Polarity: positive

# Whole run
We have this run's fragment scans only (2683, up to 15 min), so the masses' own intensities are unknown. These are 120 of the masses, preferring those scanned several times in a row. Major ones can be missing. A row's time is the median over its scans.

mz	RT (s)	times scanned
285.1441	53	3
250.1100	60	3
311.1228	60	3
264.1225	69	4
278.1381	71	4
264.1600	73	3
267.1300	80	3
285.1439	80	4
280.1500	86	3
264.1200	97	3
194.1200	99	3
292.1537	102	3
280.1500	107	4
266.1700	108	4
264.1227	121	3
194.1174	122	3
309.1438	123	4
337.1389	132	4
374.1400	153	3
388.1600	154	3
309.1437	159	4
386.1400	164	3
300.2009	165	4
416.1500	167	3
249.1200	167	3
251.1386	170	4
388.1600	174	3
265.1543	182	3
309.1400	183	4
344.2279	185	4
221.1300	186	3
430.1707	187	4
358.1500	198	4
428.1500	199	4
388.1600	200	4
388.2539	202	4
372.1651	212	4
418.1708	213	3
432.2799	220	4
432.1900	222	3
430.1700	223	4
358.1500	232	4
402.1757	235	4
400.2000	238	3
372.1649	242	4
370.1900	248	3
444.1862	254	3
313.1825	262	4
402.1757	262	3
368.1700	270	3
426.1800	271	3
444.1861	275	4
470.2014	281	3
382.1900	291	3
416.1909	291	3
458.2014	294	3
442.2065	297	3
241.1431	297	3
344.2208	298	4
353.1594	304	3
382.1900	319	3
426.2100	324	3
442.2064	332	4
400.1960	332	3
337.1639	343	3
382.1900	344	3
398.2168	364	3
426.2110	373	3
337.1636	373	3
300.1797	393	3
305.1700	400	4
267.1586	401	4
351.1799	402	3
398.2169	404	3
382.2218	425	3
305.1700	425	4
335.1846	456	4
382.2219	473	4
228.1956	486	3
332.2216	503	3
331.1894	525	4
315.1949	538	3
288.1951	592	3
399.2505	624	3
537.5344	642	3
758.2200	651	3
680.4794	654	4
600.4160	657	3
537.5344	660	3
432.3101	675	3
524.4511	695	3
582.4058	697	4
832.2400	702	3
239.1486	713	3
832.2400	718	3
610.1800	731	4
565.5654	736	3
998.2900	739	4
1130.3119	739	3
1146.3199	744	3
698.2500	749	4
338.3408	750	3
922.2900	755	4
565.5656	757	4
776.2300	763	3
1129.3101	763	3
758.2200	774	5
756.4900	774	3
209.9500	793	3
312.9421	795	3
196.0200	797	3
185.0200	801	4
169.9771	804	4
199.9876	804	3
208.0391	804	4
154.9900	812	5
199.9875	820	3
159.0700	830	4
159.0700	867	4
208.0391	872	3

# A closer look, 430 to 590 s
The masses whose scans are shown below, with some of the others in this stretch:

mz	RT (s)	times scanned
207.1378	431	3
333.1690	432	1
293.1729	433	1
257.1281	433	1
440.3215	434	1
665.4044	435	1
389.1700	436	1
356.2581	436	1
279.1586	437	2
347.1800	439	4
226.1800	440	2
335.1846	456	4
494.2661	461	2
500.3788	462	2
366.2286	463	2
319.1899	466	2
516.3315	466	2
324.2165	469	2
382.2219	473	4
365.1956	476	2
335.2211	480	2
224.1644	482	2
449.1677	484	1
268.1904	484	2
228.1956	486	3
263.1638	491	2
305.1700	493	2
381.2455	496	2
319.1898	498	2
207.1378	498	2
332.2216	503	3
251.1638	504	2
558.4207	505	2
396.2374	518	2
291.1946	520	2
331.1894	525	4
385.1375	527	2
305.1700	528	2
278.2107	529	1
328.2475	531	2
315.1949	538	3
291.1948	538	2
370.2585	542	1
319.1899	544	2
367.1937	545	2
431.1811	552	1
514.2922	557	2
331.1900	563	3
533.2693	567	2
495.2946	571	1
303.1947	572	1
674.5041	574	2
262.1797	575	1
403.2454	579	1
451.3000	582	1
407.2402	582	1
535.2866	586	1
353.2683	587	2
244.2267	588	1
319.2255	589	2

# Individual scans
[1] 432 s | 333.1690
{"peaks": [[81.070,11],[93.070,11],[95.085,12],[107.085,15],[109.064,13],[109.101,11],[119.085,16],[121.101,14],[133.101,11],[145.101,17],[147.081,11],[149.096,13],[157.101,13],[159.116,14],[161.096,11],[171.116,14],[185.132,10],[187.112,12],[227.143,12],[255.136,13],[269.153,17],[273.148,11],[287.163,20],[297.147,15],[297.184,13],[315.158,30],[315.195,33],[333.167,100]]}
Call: Ion formula C19H25O5+; adduct and structure open.
Fragment ions: 333.167: C19H25O5+ precursor; 315.158: C19H23O4+ loss of H2O; 297.147: C19H21O3+ loss of 2 H2O; 287.163: C18H23O3+ loss of CH2O2; 273.148: C17H21O3+ loss of C2H4O2; 269.153: C18H21O2+ loss of CH2O2 + H2O; 255.136: C17H19O2+ loss of C2H6O3; 227.143: C16H19O+ loss of C3H6O4; 187.112: C13H15O+ loss of C6H10O4; 185.132: C14H17+ loss of C5H8O5; 171.116: C13H15+ loss of C6H10O5; 161.096: C11H13O+ loss of C8H12O4; 159.116: C12H15+ loss of C7H10O5; 157.101: C12H13+ loss of C7H12O5; 149.096: C10H13O+ loss of C9H12O4; 147.081: C10H11O+ loss of C9H14O4; 119.085: C9H11+; 109.101: C8H13+; 109.064: C7H9O+; 107.085: C8H11+; 95.085: C7H11+; 93.070: C7H9+; 81.070: C6H9+

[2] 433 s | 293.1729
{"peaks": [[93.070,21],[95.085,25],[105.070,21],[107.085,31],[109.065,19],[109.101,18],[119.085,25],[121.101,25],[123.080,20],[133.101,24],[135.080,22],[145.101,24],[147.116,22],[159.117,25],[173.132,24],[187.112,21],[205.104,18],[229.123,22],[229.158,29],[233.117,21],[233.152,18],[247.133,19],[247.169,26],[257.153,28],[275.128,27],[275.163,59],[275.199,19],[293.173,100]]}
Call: Ion formula probably C17H25O4+. A better scan would help confirm this.
Fragment ions: 293.173: C17H25O4+ precursor; 275.163: C17H23O3+ loss of H2O; 257.153: C17H21O2+ loss of 2 H2O; 247.169: C16H23O2+ loss of CH2O2; 247.133: C15H19O3+ loss of C2H6O; 233.152: C15H21O2+ loss of C2H4O2; 233.117: C14H17O3+ loss of C3H8O; 229.158: C16H21O+ loss of CH2O2 + H2O; 229.123: C15H17O2+; 187.112: C13H15O+ loss of C4H10O3; 173.132: C13H17+ loss of C4H8O4; 159.117: C12H15+ loss of C5H10O4; 147.116: C11H15+ loss of C6H10O4; 135.080: C9H11O+ loss of C8H14O3; 123.080: C8H11O+ loss of C9H14O3; 119.085: C9H11+ loss of C8H14O4; 109.101: C8H13+ loss of C9H12O4; 109.065: C7H9O+ loss of C10H16O3; 107.085: C8H11+ loss of C9H14O4; 105.070: C8H9+ loss of C9H16O4; 95.085: C7H11+ loss of C10H14O4; 93.070: C7H9+

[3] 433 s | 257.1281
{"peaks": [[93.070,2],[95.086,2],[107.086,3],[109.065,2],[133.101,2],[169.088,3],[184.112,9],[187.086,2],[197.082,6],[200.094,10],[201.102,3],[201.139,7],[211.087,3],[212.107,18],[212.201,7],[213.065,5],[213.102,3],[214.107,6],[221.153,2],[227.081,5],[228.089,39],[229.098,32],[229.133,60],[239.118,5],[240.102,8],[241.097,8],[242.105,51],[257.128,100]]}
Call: Ion formula C15H17N2O2+; adduct and structure open.
Fragment ions: 257.128: C15H17N2O2+ precursor; 242.105: C14H14N2O2+•; 241.097: C14H13N2O2+ loss of CH4; 240.102: C15H14NO2+ loss of NH3; 229.133: C14H17N2O+ loss of CO; 228.089: C13H12N2O2+•; 227.081: C13H11N2O2+ loss of C2H6; 213.102: C13H13N2O+ loss of C2H4O; 213.065: C12H9N2O2+ loss of C3H8; 212.107: C14H14NO+ loss of CH3NO; 211.087: C13H11N2O+ loss of C2H6O; 201.139: C13H17N2+ loss of C2O2; 201.102: C12H13N2O+ loss of C3H4O; 200.094: C12H12N2O+•; 184.112: C13H14N+ loss of C2H3NO2; 109.065: C7H9O+ loss of C8H8N2O; 107.086: C8H11+ loss of C7H6N2O2

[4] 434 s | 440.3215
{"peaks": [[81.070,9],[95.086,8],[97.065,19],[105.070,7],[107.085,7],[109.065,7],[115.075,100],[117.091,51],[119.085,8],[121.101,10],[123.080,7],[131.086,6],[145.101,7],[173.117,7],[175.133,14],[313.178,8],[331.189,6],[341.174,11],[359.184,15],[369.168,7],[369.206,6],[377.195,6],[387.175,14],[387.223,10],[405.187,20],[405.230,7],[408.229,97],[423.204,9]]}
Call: Ion C21H46NO8+, likely [M+NH4]+ of C21H42O8; structure open.
Fragment ions: 175.133: C9H19O3+; 173.117: C9H17O3+; 131.086: C10H11+; 123.080: C8H11O+; 119.085: C9H11+; 117.091: C6H13O2+; 115.075: C6H11O2+; 109.065: C7H9O+; 107.085: C8H11+; 105.070: C8H9+; 97.065: C6H9O+; 95.086: C7H11+; 81.070: C6H9+

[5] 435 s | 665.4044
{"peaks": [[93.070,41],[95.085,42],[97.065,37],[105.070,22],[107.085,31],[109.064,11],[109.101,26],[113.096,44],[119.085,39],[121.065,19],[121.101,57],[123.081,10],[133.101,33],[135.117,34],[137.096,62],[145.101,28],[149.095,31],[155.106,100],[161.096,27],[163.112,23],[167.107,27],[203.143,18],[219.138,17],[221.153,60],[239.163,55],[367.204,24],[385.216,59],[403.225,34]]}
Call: Ion formula probably C40H57O8+.
Fragment ions: 403.225: C27H31O3+; 385.216: C27H29O2+; 239.163: C14H23O3+; 221.153: C14H21O2+; 219.138: C14H19O2+; 203.143: C14H19O+; 167.107: C10H15O2+; 163.112: C11H15O+; 161.096: C11H13O+; 155.106: C9H15O2+; 149.095: C10H13O+; 137.096: C9H13O+; 135.117: C10H15+; 123.081: C8H11O+; 121.065: C8H9O+; 119.085: C9H11+; 113.096: C7H13O+; 109.101: C8H13+; 109.064: C7H9O+; 107.085: C8H11+; 105.070: C8H9+; 97.065: C6H9O+; 95.085: C7H11+; 93.070: C7H9+

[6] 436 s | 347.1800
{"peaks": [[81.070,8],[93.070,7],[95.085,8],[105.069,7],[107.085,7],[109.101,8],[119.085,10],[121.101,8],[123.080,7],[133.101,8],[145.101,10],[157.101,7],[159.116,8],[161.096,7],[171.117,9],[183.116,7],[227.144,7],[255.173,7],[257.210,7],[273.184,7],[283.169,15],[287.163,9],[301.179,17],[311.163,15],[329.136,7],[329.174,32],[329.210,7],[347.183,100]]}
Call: Fragments with one fitting formula: 171.117 C13H15+, 159.116 C12H15+, 157.101 C12H13+, 123.080 C8H11O+, 119.085 C9H11+, 109.101 C8H13+, 107.085 C8H11+, 105.069 C8H9+, 95.085 C7H11+, 93.070 C7H9+, 81.070 C6H9+. No confident formula. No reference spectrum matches.

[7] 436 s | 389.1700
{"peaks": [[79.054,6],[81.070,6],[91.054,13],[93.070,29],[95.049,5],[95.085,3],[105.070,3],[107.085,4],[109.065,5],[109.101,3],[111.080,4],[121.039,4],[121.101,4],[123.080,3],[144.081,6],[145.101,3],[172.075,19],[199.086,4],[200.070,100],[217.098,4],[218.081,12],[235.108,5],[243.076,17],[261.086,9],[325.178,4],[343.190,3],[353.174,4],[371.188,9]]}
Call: Candidate ion formulas, none certain: C20H25N2O6+ 0.66. If right, neutral C20H24N2O6, [M+H]+. If C20H25N2O6+: assigned ions: 261.086 C13H13N2O4+, 243.076 C13H11N2O3+, 235.108 C12H15N2O3+, 218.081 C12H12NO3+, 200.070 C12H10NO2+, 172.075 C11H10NO+, 144.081 C10H10N+, 111.080 C7H11O+, 109.065 C7H9O+, 95.049 C6H7O+, 93.070 C7H9+, 91.054 C7H7+, 81.070 C6H9+, 79.054 C6H7+. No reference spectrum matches.

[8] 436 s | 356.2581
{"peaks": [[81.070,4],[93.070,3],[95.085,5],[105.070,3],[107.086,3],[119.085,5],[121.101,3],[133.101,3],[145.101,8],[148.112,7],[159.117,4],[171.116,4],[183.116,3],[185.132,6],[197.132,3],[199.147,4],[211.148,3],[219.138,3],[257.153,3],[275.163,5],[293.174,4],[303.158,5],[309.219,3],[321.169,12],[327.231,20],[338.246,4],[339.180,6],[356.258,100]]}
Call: Ion C23H34NO2+, likely [M+H]+ of C23H33NO2; structure open.
Fragment ions: 356.258: C23H34NO2+ precursor; 338.246: C23H32NO+ loss of H2O; 327.231: C22H31O2+ loss of CH3N; 257.153: C17H21O2+ loss of C6H13N; 219.138: C14H19O2+ loss of C9H15N; 211.148: C16H19+ loss of C7H15NO2; 199.147: C15H19+ loss of C8H15NO2; 197.132: C15H17+ loss of C8H17NO2; 185.132: C14H17+ loss of C9H17NO2; 183.116: C14H15+ loss of C9H19NO2; 171.116: C13H15+ loss of C10H19NO2; 159.117: C12H15+ loss of C11H19NO2; 148.112: C10H14N+; 119.085: C9H11+; 107.086: C8H11+; 105.070: C8H9+; 95.085: C7H11+; 93.070: C7H9+; 81.070: C6H9+

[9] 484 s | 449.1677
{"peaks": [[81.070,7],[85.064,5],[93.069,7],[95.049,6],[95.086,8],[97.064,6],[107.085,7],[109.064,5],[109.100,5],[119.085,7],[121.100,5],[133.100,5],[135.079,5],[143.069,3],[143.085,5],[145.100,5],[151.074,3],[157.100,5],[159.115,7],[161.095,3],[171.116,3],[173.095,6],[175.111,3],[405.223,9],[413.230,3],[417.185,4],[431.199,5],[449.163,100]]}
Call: Fragments with one fitting formula: 171.116 C13H15+, 143.085 C11H11+, 119.085 C9H11+, 109.100 C8H13+, 107.085 C8H11+, 95.086 C7H11+, 93.069 C7H9+, 85.064 C5H9O+, 81.070 C6H9+. No confident formula. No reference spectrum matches.

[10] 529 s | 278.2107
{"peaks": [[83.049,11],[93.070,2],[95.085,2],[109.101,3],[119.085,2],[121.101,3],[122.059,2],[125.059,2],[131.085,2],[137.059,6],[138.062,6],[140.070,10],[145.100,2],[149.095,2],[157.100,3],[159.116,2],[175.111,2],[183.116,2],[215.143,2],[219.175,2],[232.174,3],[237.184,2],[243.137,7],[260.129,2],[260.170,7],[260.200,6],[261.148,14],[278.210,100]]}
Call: Ion formula C17H28NO2+; adduct and structure open.
Fragment ions: 278.210: C17H28NO2+ precursor; 260.200: C17H26NO+ loss of H2O; 237.184: C15H25O2+ loss of C2H3N; 215.143: C15H19O+; 183.116: C14H15+; 175.111: C12H15O+ loss of C5H13NO; 159.116: C12H15+ loss of C5H13NO2; 149.095: C10H13O+ loss of C7H15NO; 137.059: C8H9O2+ loss of C9H19N; 131.085: C10H11+ loss of C7H17NO2; 125.059: C7H9O2+ loss of C10H19N; 119.085: C9H11+ loss of C8H17NO2; 109.101: C8H13+ loss of C9H15NO2; 95.085: C7H11+ loss of C10H17NO2; 93.070: C7H9+ loss of C10H19NO2; 83.049: C5H7O+ loss of C12H21NO

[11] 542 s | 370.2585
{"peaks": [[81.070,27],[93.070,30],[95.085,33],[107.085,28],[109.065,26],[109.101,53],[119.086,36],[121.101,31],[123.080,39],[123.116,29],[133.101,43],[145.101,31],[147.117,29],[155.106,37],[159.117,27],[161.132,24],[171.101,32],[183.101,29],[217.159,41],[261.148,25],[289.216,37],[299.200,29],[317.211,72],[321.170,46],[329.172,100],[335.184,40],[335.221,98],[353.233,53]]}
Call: Ion C20H36NO5+, likely [M+NH4]+ of C20H32O5; structure open.
Fragment ions: 353.233: C20H33O5+ loss of NH3; 335.221: C20H31O4+ loss of H2O + NH3; 317.211: C20H29O3+ loss of 2 H2O + NH3; 299.200: C20H27O2+; 289.216: C19H29O2+; 183.101: C10H15O3+ loss of C10H21NO2; 171.101: C9H15O3+ loss of C11H21NO2; 161.132: C12H17+; 159.117: C12H15+; 155.106: C9H15O2+; 147.117: C11H15+; 123.116: C9H15+; 123.080: C8H11O+; 119.086: C9H11+; 109.101: C8H13+; 109.065: C7H9O+; 107.085: C8H11+; 95.085: C7H11+; 93.070: C7H9+; 81.070: C6H9+

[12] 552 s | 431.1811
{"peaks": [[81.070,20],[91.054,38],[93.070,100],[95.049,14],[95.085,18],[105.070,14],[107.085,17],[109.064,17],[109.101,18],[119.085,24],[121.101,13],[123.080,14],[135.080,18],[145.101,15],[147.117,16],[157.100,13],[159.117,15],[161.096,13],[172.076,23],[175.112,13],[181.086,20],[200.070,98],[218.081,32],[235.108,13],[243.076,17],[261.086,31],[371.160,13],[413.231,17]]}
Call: Losses from the precursor: C2H4O2 to 371.160. Candidate ion formulas, none certain: C22H27N2O7+ 0.62. If right, neutral C22H26N2O7, [M+H]+. If C22H27N2O7+: peaks explained: 371.160 C20H23N2O5+, 261.086 C13H13N2O4+, 243.076 C13H11N2O3+, 235.108 C12H15N2O3+, 218.081 C12H12NO3+, 200.070 C12H10NO2+, 181.086 C10H13O3+, 175.112 C12H15O+, 172.076 C11H10NO+, 161.096 C11H13O+, 159.117 C12H15+, 157.100 C12H13+, 147.117 C11H15+, 135.080 C9H11O+, 123.080 C8H11O+, 119.085 C9H11+, 109.101 C8H13+, 109.064 C7H9O+, 107.085 C8H11+, 105.070 C8H9+, 95.085 C7H11+, 95.049 C6H7O+, 93.070 C7H9+, 91.054 C7H7+, 81.070 C6H9+. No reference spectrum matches.

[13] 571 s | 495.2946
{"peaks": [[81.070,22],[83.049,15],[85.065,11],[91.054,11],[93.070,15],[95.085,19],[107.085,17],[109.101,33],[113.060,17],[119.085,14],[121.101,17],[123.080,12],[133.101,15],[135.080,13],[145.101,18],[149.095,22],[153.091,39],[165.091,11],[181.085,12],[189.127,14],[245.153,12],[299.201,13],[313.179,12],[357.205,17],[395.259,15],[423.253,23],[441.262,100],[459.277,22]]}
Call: Ion formula C27H43O8+; adduct and structure open.
Fragment ions: 441.262: C27H37O5+ loss of 3 H2O; 423.253: C27H35O4+; 395.259: C26H35O3+; 299.201: C20H27O2+ loss of C7H16O6; 245.153: C16H21O2+; 189.127: C13H17O+; 181.085: C10H13O3+; 165.091: C10H13O2+; 153.091: C9H13O2+; 149.095: C10H13O+; 135.080: C9H11O+; 123.080: C8H11O+; 119.085: C9H11+; 113.060: C6H9O2+; 109.101: C8H13+; 107.085: C8H11+; 95.085: C7H11+; 93.070: C7H9+; 91.054: C7H7+; 85.065: C5H9O+; 83.049: C5H7O+; 81.070: C6H9+

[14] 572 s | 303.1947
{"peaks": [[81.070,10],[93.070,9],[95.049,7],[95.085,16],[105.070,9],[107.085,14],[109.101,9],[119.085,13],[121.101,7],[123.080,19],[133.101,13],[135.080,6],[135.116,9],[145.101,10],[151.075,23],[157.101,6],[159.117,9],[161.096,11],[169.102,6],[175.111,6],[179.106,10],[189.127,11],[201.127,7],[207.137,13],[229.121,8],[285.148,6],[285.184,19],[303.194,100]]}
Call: Ion formula C19H27O3+; adduct and structure open.
Fragment ions: 303.194: C19H27O3+ precursor; 285.184: C19H25O2+ loss of H2O; 229.121: C15H17O2+ loss of C4H10O; 207.137: C13H19O2+ loss of C6H8O; 201.127: C14H17O+ loss of C5H10O2; 189.127: C13H17O+ loss of C6H10O2; 179.106: C11H15O2+ loss of C8H12O; 175.111: C12H15O+ loss of C7H12O2; 161.096: C11H13O+ loss of C8H14O2; 159.117: C12H15+ loss of C7H12O3; 157.101: C12H13+ loss of C7H14O3; 151.075: C9H11O2+ loss of C10H16O; 135.116: C10H15+ loss of C9H12O3; 135.080: C9H11O+ loss of C10H16O2; 123.080: C8H11O+ loss of C11H16O2; 119.085: C9H11+ loss of C10H16O3; 109.101: C8H13+ loss of C11H14O3; 107.085: C8H11+ loss of C11H16O3; 105.070: C8H9+ loss of C11H18O3; 95.085: C7H11+; 95.049: C6H7O+; 93.070: C7H9+; 81.070: C6H9+

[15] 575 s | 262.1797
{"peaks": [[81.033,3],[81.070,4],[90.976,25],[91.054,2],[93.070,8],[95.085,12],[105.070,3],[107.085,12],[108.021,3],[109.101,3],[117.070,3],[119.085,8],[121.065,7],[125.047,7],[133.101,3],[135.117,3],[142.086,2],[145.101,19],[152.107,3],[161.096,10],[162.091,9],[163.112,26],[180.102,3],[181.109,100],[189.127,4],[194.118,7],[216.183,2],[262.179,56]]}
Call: Ion formula C16H24NO2+; adduct and structure open.
Fragment ions: 262.179: C16H24NO2+ precursor; 194.118: C11H16NO2+ loss of C5H8; 189.127: C13H17O+ loss of C3H7NO; 181.109: C10H15NO2+•; 163.112: C11H15O+ loss of C5H9NO; 162.091: C10H12NO+ loss of C6H12O; 161.096: C11H13O+ loss of C5H11NO; 121.065: C8H9O+ loss of C8H15NO; 119.085: C9H11+ loss of C7H13NO2; 107.085: C8H11+ loss of C8H13NO2; 95.085: C7H11+ loss of C9H13NO2; 93.070: C7H9+ loss of C9H15NO2

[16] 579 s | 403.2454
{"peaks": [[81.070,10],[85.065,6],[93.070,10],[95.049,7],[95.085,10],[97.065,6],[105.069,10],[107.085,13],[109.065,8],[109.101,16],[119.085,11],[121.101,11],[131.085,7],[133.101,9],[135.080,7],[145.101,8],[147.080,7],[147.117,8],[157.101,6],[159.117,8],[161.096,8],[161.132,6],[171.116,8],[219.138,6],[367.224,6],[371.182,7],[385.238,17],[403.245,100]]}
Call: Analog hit: Resibufogenin | CC12CCC(O)CC1CCC1C2CCC2(C)C(c3ccc(=O)oc3)CC3OC312 | [M+H]+ | delta +18.0106 | +H2O. That gives C24H35O5+. The link is tentative.
Fragment ions: 403.245: C24H35O5+ precursor; 385.238: C24H33O4+ loss of H2O; 367.224: C24H31O3+ loss of 2 H2O; 171.116: C13H15+; 161.132: C12H17+; 161.096: C11H13O+; 159.117: C12H15+; 157.101: C12H13+; 147.117: C11H15+; 147.080: C10H11O+; 135.080: C9H11O+; 131.085: C10H11+; 119.085: C9H11+; 109.101: C8H13+; 109.065: C7H9O+; 107.085: C8H11+; 105.069: C8H9+; 97.065: C6H9O+; 95.085: C7H11+; 95.049: C6H7O+; 93.070: C7H9+; 85.065: C5H9O+; 81.070: C6H9+

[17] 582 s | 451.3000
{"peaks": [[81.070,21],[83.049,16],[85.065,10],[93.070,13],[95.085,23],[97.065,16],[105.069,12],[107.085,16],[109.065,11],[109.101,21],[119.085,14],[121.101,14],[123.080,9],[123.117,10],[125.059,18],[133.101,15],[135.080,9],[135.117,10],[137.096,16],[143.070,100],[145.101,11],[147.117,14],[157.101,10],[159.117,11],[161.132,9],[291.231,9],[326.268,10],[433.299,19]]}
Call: Fragments with one fitting formula: 161.132 C12H17+, 159.117 C12H15+, 157.101 C12H13+, 147.117 C11H15+, 143.070 C7H11O3+, 137.096 C9H13O+, 135.117 C10H15+, 135.080 C9H11O+, 125.059 C7H9O2+, 123.117 C9H15+, 123.080 C8H11O+, 119.085 C9H11+, 109.101 C8H13+, 109.065 C7H9O+, 107.085 C8H11+, 105.069 C8H9+, 97.065 C6H9O+, 95.085 C7H11+, 93.070 C7H9+, 85.065 C5H9O+, 83.049 C5H7O+, 81.070 C6H9+. Candidate ion formulas, none certain: C21H43N2O8+ 0.22. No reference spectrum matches.

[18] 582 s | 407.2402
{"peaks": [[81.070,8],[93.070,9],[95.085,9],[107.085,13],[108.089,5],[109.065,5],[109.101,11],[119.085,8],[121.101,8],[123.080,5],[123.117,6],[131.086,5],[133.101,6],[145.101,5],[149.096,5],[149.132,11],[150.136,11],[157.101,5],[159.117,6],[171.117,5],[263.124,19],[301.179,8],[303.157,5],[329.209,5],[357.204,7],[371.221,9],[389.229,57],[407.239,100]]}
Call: Ion C21H36NaO6+, likely [M+Na]+ of C21H36O6; structure open.
Fragment ions: 407.239: C21H36NaO6+ precursor; 389.229: C21H34NaO5+ loss of H2O; 303.157: C16H24NaO4+ loss of C5H12O2; 301.179: C19H25O3+; 263.124: C13H20NaO4+ loss of C8H16O2; 171.117: C13H15+; 159.117: C12H15+; 157.101: C12H13+; 149.132: C11H17+; 149.096: C10H13O+; 131.086: C10H11+; 123.117: C9H15+; 123.080: C8H11O+; 119.085: C9H11+; 109.101: C8H13+; 109.065: C7H9O+; 107.085: C8H11+; 95.085: C7H11+; 93.070: C7H9+; 81.070: C6H9+

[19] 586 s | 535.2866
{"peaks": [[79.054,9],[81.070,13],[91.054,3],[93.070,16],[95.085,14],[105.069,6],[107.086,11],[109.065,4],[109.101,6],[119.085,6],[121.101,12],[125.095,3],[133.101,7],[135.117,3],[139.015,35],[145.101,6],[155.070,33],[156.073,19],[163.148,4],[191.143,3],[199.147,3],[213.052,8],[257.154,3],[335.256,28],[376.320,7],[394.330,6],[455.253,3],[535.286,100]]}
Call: Ion C27H44NaO9+, likely [M+Na]+ of C27H44O9; structure open. Another ion of the same compound would help confirm this.
Fragment ions: 535.286: C27H44NaO9+ precursor; 257.154: C17H21O2+; 213.052: C11H10NaO3+; 199.147: C15H19+; 191.143: C13H19O+; 163.148: C12H19+; 155.070: C8H11O3+; 135.117: C10H15+; 125.095: C8H13O+; 119.085: C9H11+; 109.101: C8H13+; 109.065: C7H9O+; 107.086: C8H11+; 105.069: C8H9+; 95.085: C7H11+; 93.070: C7H9+; 91.054: C7H7+; 81.070: C6H9+; 79.054: C6H7+

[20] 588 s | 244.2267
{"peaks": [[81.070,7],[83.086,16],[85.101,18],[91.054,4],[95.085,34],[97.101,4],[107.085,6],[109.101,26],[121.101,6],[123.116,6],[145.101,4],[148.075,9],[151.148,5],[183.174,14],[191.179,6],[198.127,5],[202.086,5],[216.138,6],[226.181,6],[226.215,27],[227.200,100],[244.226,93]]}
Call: Ion formula C14H30NO2+; adduct and structure open. Likely class: Organonitrogen compounds.
Fragment ions: 244.226: C14H30NO2+ precursor; 227.200: C14H27O2+ loss of NH3; 191.179: C14H23+ loss of 2 H2O + NH3; 183.174: C12H23O+ loss of C2H7NO; 151.148: C11H19+; 123.116: C9H15+; 109.101: C8H13+; 107.085: C8H11+; 97.101: C7H13+ loss of C7H17NO2; 95.085: C7H11+; 91.054: C7H7+; 85.101: C6H13+ loss of C8H17NO2; 83.086: C6H11+ loss of C8H19NO2; 81.070: C6H9+

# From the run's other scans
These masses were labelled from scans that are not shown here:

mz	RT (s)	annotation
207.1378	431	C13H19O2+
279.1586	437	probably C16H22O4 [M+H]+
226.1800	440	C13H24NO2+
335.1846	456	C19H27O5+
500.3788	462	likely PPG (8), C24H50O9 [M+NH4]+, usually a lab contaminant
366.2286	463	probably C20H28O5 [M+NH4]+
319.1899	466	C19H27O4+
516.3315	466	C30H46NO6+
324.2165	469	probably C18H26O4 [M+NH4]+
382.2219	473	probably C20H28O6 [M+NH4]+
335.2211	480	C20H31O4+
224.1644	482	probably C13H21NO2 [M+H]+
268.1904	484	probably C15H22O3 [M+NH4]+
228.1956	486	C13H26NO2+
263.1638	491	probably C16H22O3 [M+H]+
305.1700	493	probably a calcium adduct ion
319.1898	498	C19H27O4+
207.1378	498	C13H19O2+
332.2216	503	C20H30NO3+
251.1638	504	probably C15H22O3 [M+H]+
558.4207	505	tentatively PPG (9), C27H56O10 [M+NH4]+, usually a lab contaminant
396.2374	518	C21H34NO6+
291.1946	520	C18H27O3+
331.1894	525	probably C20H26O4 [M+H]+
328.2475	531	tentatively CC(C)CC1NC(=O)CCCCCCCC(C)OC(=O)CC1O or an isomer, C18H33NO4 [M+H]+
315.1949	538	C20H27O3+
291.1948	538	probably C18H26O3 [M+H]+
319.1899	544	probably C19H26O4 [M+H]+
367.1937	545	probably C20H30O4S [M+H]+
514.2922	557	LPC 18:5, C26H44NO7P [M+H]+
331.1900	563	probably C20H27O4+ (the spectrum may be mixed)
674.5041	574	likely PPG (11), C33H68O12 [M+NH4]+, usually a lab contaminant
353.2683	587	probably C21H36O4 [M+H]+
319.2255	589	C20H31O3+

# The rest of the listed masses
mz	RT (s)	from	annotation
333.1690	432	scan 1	C19H25O5+
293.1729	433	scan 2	tentatively C17H25O4+
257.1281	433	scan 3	C15H17N2O2+
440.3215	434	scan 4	probably C21H42O8 [M+NH4]+
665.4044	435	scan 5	tentatively C40H57O8+
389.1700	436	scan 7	unknown
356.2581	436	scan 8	probably C23H33NO2 [M+H]+
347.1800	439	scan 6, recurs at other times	unknown (perhaps background, or a peak's tail)
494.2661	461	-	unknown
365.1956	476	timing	probably [M+H]+ of the molecule that gives 382.2219 (C20H28O6)
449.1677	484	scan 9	unknown
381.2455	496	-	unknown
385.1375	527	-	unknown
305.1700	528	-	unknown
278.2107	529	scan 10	C17H28NO2+
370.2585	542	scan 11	probably C20H32O5 [M+NH4]+
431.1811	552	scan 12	unknown
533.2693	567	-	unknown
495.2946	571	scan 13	C27H43O8+
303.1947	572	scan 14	C19H27O3+
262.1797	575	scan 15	C16H24NO2+
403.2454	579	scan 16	C24H35O5+
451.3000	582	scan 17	unknown
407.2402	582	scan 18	probably C21H36O6 [M+Na]+
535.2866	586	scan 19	probably C27H44O9 [M+Na]+
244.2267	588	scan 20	C14H30NO2+

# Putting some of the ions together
- At 473 s, 2 masses probably come from one molecule, C20H28O6: 382.2219 [M+NH4]+ and 365.1956 [M+H]+.